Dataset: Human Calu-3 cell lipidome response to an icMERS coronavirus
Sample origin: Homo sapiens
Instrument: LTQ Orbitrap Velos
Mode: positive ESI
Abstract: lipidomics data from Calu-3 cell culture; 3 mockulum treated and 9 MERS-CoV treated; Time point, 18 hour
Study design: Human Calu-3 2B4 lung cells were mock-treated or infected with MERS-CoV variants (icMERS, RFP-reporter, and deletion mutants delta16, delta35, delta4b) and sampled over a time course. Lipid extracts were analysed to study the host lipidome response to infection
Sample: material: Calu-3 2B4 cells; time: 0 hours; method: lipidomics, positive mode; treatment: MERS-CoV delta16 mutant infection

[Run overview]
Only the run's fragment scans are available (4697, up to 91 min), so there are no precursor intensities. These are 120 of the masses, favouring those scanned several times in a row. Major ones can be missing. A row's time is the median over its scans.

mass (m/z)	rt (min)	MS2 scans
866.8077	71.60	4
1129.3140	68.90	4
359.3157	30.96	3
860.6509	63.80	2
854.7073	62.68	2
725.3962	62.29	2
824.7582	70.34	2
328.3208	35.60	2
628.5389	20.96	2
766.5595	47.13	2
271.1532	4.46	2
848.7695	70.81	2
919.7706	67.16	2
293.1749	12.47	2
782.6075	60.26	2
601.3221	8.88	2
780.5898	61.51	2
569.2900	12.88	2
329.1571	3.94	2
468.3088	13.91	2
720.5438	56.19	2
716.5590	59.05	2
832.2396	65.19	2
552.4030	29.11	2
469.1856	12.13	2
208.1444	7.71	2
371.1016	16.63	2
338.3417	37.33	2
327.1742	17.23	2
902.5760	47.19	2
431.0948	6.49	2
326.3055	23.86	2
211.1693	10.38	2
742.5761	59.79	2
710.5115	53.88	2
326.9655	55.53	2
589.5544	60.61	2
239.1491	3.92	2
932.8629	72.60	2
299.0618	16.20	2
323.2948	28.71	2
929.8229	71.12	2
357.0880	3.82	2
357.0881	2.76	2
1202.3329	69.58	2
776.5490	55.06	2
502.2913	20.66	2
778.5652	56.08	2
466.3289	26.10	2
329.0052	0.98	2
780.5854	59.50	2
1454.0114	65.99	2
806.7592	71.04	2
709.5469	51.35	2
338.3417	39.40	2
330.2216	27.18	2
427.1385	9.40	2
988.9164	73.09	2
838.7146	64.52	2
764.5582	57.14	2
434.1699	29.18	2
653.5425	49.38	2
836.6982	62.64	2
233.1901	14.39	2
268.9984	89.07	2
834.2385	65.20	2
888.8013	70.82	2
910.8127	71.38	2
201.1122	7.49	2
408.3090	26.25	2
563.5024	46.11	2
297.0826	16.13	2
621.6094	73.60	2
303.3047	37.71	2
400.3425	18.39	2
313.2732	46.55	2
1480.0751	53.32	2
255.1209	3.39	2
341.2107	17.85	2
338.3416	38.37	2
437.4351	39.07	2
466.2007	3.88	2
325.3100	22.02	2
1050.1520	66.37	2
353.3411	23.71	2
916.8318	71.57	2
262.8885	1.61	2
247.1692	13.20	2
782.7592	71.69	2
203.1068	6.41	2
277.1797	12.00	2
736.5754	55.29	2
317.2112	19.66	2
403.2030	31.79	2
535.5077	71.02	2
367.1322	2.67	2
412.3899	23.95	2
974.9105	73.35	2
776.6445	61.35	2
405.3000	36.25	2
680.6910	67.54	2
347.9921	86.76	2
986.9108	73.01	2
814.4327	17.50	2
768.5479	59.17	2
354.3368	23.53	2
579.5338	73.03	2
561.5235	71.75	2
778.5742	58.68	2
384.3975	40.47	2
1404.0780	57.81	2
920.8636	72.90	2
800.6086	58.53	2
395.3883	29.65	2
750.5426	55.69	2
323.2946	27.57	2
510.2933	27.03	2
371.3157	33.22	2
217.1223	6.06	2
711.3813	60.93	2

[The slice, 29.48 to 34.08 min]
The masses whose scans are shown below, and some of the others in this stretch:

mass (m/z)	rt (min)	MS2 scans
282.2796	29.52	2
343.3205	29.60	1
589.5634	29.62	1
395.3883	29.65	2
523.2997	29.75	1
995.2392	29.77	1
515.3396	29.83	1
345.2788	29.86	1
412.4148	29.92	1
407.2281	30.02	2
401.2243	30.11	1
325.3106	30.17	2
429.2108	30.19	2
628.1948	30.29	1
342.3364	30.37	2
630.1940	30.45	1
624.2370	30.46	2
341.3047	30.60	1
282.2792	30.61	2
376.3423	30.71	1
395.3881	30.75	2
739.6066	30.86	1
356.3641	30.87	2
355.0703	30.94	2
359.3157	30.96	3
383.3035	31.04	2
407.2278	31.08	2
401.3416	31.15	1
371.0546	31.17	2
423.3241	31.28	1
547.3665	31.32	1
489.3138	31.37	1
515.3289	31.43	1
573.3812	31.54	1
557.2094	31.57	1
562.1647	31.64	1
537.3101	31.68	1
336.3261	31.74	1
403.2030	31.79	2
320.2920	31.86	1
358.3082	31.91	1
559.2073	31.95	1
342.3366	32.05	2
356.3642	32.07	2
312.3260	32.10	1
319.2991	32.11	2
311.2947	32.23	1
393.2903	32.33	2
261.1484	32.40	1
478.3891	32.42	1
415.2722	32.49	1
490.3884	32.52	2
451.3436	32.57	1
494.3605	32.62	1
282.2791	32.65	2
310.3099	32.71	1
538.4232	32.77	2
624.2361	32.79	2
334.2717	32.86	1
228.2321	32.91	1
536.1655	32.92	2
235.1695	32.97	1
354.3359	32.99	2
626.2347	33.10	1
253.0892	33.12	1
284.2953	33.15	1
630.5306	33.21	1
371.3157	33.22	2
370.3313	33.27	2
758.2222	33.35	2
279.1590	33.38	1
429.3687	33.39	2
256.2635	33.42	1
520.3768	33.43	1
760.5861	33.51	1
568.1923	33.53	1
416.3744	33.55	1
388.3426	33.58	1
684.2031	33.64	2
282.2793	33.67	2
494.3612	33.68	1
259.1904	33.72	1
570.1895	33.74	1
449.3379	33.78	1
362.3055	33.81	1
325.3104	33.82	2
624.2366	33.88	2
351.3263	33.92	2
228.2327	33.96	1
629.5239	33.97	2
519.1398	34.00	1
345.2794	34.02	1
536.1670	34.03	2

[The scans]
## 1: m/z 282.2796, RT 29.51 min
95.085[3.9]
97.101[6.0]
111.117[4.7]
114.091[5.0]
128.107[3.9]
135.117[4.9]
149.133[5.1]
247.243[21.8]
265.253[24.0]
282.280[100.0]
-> Tentatively the lipid FA 18:1 amide (C18H35NO, [M+H]+).
Assigned peaks: 95.085 C7H11+ loss of C11H25NO; 97.101 C7H13+ loss of C11H23NO; 111.117 C8H15+ loss of C10H21NO; 114.091 C6H12NO+ loss of C12H24; 128.107 C7H14NO+ loss of C11H22; 135.117 C10H15+; 149.133 C11H17+; 247.243 C18H31+ loss of H2O + NH3; 265.253 C18H33O+ loss of NH3; 282.280 precursor

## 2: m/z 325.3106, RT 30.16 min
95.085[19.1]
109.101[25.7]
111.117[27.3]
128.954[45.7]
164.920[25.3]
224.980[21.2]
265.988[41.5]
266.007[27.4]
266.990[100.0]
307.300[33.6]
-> Ion formula probably C21H41O2+. This scan alone may not settle the call.

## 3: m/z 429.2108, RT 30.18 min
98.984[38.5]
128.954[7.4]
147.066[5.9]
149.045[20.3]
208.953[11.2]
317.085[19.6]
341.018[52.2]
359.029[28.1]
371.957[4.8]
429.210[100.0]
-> Reads as siloxane background ion.

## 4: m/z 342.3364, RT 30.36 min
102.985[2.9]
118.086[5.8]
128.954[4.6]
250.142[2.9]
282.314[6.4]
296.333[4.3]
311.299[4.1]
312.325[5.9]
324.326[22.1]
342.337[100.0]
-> C21H44NO2+; most likely C21H43NO2 as [M+H]+. No structure assigned.
Assigned peaks: 118.086 C5H12NO2+; 282.314 C19H40N+ loss of C2H4O2; 312.325 C20H42NO+ loss of CH2O; 324.326 C21H42NO+ loss of H2O; 342.337 precursor

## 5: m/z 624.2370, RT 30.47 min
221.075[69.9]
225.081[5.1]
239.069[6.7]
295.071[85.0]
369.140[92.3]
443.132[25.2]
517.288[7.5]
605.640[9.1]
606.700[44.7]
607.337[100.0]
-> Reads as siloxane background ion. This scan alone may not settle the call.

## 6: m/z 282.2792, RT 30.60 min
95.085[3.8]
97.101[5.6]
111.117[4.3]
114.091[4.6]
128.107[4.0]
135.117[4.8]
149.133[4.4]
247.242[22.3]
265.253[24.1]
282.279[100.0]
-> Tentatively the lipid FA 18:1 amide (C18H35NO, [M+H]+).
Assigned peaks: 95.085 C7H11+ loss of C11H25NO; 97.101 C7H13+ loss of C11H23NO; 111.117 C8H15+ loss of C10H21NO; 114.091 C6H12NO+ loss of C12H24; 128.107 C7H14NO+ loss of C11H22; 135.117 C10H15+; 149.133 C11H17+; 247.242 C18H31+ loss of H2O + NH3; 265.253 C18H33O+ loss of NH3; 282.279 precursor

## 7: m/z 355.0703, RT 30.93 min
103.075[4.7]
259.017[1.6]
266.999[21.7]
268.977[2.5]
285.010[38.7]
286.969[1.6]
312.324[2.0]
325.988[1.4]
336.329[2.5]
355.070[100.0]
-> Reads as siloxane background ion.

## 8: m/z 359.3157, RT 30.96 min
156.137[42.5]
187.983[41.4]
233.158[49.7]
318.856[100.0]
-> Ion formula probably C21H43O4+. This scan alone may not settle the call.

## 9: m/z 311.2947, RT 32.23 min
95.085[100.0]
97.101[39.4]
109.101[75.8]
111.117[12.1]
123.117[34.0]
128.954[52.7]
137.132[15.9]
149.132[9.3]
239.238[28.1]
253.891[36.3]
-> Ion formula C20H39O2+; adduct and structure open.
Assigned peaks: 95.085 C7H11+; 97.101 C7H13+; 109.101 C8H13+; 111.117 C8H15+; 123.117 C9H15+ loss of C11H24O2; 137.132 C10H17+ loss of C10H22O2; 149.132 C11H17+; 239.238 C16H31O+ loss of C4H8O

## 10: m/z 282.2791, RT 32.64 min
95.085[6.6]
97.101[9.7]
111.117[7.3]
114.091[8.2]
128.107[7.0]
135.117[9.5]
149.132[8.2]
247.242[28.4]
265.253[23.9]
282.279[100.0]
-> [M+H]+ of FA 18:1 amide, C18H35NO; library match, given at the level the spectrum supports.
Assigned peaks: 95.085 C7H11+ loss of C11H25NO; 97.101 C7H13+ loss of C11H23NO; 111.117 C8H15+ loss of C10H21NO; 114.091 C6H12NO+ loss of C12H24; 128.107 C7H14NO+ loss of C11H22; 135.117 C10H15+; 149.132 C11H17+; 247.242 C18H31+ loss of H2O + NH3; 265.253 C18H33O+ loss of NH3; 282.279 precursor

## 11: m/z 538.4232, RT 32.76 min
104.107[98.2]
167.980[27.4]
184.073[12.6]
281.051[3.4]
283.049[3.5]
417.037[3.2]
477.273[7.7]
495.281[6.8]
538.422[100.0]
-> C28H61NO6P+; most likely C28H60NO6P as [M+H]+. No structure assigned.
Assigned peaks: 104.107 C5H14NO+; 184.073 C5H15NO4P+; 538.422 precursor

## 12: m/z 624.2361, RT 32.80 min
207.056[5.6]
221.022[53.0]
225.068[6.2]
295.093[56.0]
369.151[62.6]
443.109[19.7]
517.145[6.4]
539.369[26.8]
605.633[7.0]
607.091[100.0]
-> Reads as siloxane background ion. This scan alone may not settle the call.

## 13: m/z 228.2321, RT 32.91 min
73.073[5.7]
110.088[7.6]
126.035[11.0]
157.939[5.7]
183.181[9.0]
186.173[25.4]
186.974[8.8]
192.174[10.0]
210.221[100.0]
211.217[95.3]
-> Ion formula probably C14H30NO+. Much of the strong signal is not assigned to this ion.

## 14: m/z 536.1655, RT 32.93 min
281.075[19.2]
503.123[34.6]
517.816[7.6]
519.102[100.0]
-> Reads as siloxane background ion. This scan alone may not settle the call.

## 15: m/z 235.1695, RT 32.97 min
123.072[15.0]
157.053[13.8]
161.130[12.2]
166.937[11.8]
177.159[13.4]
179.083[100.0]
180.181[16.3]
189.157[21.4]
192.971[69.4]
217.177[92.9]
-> Ion formula probably C15H23O2+. This scan alone may not settle the call. Much of the strong signal is not assigned to this ion.

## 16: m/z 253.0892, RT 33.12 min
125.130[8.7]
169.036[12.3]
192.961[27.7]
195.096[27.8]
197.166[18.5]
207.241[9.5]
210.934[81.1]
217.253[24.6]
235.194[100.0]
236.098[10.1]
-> Formula: undetermined. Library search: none.

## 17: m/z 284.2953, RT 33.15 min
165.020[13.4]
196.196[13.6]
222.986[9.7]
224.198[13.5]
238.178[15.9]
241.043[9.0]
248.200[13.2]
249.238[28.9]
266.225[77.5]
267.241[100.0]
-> Ion formula probably C18H38NO+.

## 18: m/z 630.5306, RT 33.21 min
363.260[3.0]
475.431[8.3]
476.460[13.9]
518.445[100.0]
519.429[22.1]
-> Reads as inorganic or metal-containing ion. This scan alone may not settle the call.

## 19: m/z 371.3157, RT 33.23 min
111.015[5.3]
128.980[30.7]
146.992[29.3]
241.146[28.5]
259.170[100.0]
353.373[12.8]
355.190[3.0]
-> Ion formula C22H43O4+; adduct and structure open. This scan alone may not settle the call. Much of the strong signal is not assigned to this ion.

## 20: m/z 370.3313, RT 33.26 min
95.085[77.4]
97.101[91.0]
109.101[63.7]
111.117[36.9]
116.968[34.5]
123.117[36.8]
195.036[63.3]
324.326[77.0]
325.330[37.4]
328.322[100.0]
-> C22H44NO3+; most likely C22H43NO3 as [M+H]+. No structure assigned.
Possible structures for C22H43NO3 [M+H]+ (probability): 19% 2-acetamidoicosanoic acid, CCCCCCCCCCCCCCCCCCC(NC(C)=O)C(=O)O; 81% something else
Assigned peaks: 95.085 C7H11+; 97.101 C7H13+; 109.101 C8H13+; 111.117 C8H15+; 123.117 C9H15+; 324.326 C21H42NO+ loss of CH2O2; 328.322 C20H42NO2+ loss of C2H2O

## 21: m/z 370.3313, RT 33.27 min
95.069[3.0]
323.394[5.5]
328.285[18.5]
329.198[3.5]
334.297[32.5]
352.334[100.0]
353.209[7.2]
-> Ion formula probably C22H44NO3+. Much of the strong signal is not assigned to this ion.

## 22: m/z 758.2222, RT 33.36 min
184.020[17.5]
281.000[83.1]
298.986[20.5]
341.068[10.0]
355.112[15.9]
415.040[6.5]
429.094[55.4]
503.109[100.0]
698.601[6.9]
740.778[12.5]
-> Reads as siloxane background ion. This scan alone may not settle the call.

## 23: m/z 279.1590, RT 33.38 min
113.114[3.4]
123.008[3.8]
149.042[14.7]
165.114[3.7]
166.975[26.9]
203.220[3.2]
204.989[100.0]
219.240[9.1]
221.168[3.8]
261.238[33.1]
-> Ion formula C16H23O4+; adduct and structure open. This scan alone may not settle the call. Much of the strong signal is not assigned to this ion.

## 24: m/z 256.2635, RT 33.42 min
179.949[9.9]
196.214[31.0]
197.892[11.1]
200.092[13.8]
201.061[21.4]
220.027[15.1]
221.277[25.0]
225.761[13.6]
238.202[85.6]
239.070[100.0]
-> Ion formula probably C16H34NO+.

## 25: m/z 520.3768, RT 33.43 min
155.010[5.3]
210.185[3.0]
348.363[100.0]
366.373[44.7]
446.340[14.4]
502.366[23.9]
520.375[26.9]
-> Probably LPC O-19:2, C27H54NO6P, as [M+H]+.
Assigned peaks: 155.010 C3H8O5P+; 348.363 C24H46N+ loss of C3H9O6P; 366.373 C24H48NO+ loss of C3H7O5P; 446.340 C24H49NO4P+ loss of C3H6O2; 502.366 C27H53NO5P+ loss of H2O; 520.375 precursor

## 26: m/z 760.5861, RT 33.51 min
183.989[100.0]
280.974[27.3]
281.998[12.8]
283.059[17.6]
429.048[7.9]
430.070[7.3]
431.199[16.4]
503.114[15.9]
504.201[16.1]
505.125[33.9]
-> Ion formula probably C42H83NO8P+. This scan alone may not settle the call.

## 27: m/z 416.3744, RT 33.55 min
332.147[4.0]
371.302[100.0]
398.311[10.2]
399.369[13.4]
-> Candidate ion formulas, none certain: C24H50NO4+, score 0.43. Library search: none.

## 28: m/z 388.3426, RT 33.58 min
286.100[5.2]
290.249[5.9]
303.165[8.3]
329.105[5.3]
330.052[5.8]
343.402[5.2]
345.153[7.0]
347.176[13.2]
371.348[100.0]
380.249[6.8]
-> Ion formula probably C22H46NO4+. This scan alone may not settle the call. Much of the strong signal is not assigned to this ion.

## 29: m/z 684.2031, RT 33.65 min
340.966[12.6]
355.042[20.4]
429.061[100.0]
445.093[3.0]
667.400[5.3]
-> Reads as siloxane background ion. This scan alone may not settle the call.

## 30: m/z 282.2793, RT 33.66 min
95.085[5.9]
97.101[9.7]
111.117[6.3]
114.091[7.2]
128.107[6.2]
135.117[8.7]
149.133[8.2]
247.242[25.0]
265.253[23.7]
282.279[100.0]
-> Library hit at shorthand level: FA 18:1 amide | C18H35NO | [M+H]+. Double-bond position and branching are not determined.
Assigned peaks: 95.085 C7H11+ loss of C11H25NO; 97.101 C7H13+ loss of C11H23NO; 111.117 C8H15+ loss of C10H21NO; 114.091 C6H12NO+ loss of C12H24; 128.107 C7H14NO+ loss of C11H22; 135.117 C10H15+; 149.133 C11H17+; 247.242 C18H31+ loss of H2O + NH3; 265.253 C18H33O+ loss of NH3; 282.279 precursor

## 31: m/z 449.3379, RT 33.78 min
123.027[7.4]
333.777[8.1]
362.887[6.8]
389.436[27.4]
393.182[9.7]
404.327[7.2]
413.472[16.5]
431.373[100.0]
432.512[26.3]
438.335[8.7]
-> Ion formula probably C26H45N2O4+. This scan alone may not settle the call. Much of the strong signal is not assigned to this ion.

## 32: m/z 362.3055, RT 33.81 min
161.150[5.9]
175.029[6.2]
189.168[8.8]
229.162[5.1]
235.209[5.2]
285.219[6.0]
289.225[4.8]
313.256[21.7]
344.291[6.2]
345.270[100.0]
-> Ion formula probably C23H40NO2+. Much of the strong signal is not assigned to this ion.

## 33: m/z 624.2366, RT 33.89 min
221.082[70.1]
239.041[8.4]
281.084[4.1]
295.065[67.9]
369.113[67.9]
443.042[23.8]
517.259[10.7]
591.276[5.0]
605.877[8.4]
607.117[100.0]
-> Reads as siloxane background ion. This scan alone may not settle the call.

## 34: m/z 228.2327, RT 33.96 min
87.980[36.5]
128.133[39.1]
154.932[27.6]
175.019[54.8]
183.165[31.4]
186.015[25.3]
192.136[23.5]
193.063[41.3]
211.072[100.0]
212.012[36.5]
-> Ion formula probably C14H30NO+. This scan alone may not settle the call.

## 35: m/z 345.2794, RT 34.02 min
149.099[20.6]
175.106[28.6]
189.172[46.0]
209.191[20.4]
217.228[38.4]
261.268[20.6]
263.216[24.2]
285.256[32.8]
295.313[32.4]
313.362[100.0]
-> Ion formula probably C23H37O2+. This scan alone may not settle the call. Much of the strong signal is not assigned to this ion.

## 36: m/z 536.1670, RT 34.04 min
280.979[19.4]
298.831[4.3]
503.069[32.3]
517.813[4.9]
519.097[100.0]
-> Reads as siloxane background ion. This scan alone may not settle the call.

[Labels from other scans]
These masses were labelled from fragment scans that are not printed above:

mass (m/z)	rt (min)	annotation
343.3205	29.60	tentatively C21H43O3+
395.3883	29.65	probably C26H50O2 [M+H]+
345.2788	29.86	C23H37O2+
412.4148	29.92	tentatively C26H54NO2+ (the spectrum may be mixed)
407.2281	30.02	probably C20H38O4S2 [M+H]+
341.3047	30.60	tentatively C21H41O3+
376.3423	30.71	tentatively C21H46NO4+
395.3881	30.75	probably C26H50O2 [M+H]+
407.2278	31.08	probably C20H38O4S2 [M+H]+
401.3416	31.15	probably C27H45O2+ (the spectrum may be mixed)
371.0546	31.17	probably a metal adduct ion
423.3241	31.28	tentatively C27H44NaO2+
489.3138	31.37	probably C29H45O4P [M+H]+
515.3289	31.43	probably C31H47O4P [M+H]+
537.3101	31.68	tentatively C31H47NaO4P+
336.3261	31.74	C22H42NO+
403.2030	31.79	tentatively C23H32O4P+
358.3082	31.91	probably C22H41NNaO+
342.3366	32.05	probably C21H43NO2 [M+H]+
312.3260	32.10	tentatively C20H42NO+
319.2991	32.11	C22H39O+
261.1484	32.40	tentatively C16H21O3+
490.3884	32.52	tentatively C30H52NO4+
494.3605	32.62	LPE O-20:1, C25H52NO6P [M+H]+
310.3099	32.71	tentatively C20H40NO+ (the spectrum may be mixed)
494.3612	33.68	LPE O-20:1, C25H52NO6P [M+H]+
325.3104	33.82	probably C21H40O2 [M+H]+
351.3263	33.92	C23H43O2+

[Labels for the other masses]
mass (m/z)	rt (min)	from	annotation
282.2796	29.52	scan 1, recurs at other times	tentatively FA 18:1 amide, C18H35NO [M+H]+, usually a lab contaminant (perhaps background, or a peak's tail)
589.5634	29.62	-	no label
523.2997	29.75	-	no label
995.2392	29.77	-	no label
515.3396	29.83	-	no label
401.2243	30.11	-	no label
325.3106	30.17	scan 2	tentatively C21H41O2+
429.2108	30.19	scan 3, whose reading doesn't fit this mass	no label
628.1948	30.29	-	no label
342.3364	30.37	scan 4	probably C21H43NO2 [M+H]+
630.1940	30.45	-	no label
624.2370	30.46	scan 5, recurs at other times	probably a siloxane background ion (perhaps background, or a peak's tail)
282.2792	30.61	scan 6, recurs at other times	tentatively FA 18:1 amide, C18H35NO [M+H]+, usually a lab contaminant (perhaps background, or a peak's tail)
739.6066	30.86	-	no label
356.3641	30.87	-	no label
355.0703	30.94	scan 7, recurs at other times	probably a siloxane background ion (perhaps background, or a peak's tail)
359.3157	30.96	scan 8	tentatively C21H43O4+
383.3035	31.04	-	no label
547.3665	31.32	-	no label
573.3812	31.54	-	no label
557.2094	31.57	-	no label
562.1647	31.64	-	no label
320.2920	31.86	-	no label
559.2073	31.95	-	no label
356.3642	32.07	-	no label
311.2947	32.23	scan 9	C20H39O2+
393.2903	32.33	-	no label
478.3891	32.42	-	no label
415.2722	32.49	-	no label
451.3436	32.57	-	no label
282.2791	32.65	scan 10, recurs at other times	putatively FA 18:1 amide, C18H35NO [M+H]+, usually a lab contaminant (perhaps background, or a peak's tail)
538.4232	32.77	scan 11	probably C28H60NO6P [M+H]+
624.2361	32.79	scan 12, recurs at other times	probably a siloxane background ion (perhaps background, or a peak's tail)
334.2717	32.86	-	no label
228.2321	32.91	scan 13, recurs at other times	tentatively C14H30NO+ (the spectrum may be mixed) (perhaps background, or a peak's tail)
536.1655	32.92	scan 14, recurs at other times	probably a siloxane background ion (perhaps background, or a peak's tail)
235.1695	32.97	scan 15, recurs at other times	tentatively C15H23O2+ (the spectrum may be mixed) (perhaps background, or a peak's tail)
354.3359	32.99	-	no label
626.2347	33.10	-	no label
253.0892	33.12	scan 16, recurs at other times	no label (perhaps background, or a peak's tail)
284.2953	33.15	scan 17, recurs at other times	tentatively C18H38NO+ (perhaps background, or a peak's tail)
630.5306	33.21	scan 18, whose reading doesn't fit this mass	no label
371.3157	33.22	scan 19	probably C22H43O4+ (the spectrum may be mixed)
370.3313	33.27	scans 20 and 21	probably C22H43NO3 [M+H]+
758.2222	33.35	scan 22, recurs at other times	probably a siloxane background ion (perhaps background, or a peak's tail)
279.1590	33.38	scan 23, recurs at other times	probably C16H23O4+ (the spectrum may be mixed) (perhaps background, or a peak's tail)
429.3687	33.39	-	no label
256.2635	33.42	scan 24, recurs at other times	tentatively C16H34NO+ (perhaps background, or a peak's tail)
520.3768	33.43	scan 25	likely LPC O-19:2, C27H54NO6P [M+H]+
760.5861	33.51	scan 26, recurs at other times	tentatively C42H83NO8P+ (perhaps background, or a peak's tail)
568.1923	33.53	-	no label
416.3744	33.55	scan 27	no label
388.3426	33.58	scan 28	tentatively C22H46NO4+ (the spectrum may be mixed)
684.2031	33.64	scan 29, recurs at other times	probably a siloxane background ion (perhaps background, or a peak's tail)
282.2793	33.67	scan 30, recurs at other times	putatively FA 18:1 amide, C18H35NO [M+H]+, usually a lab contaminant (perhaps background, or a peak's tail)
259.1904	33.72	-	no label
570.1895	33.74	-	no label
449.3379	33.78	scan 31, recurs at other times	tentatively C26H45N2O4+ (the spectrum may be mixed) (perhaps background, or a peak's tail)
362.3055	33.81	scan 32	tentatively C23H40NO2+ (the spectrum may be mixed)
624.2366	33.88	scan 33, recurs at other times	probably a siloxane background ion (perhaps background, or a peak's tail)
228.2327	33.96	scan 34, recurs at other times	tentatively C14H30NO+ (perhaps background, or a peak's tail)
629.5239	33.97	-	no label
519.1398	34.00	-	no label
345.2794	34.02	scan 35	tentatively C23H37O2+ (the spectrum may be mixed)
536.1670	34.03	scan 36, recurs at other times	probably a siloxane background ion (perhaps background, or a peak's tail)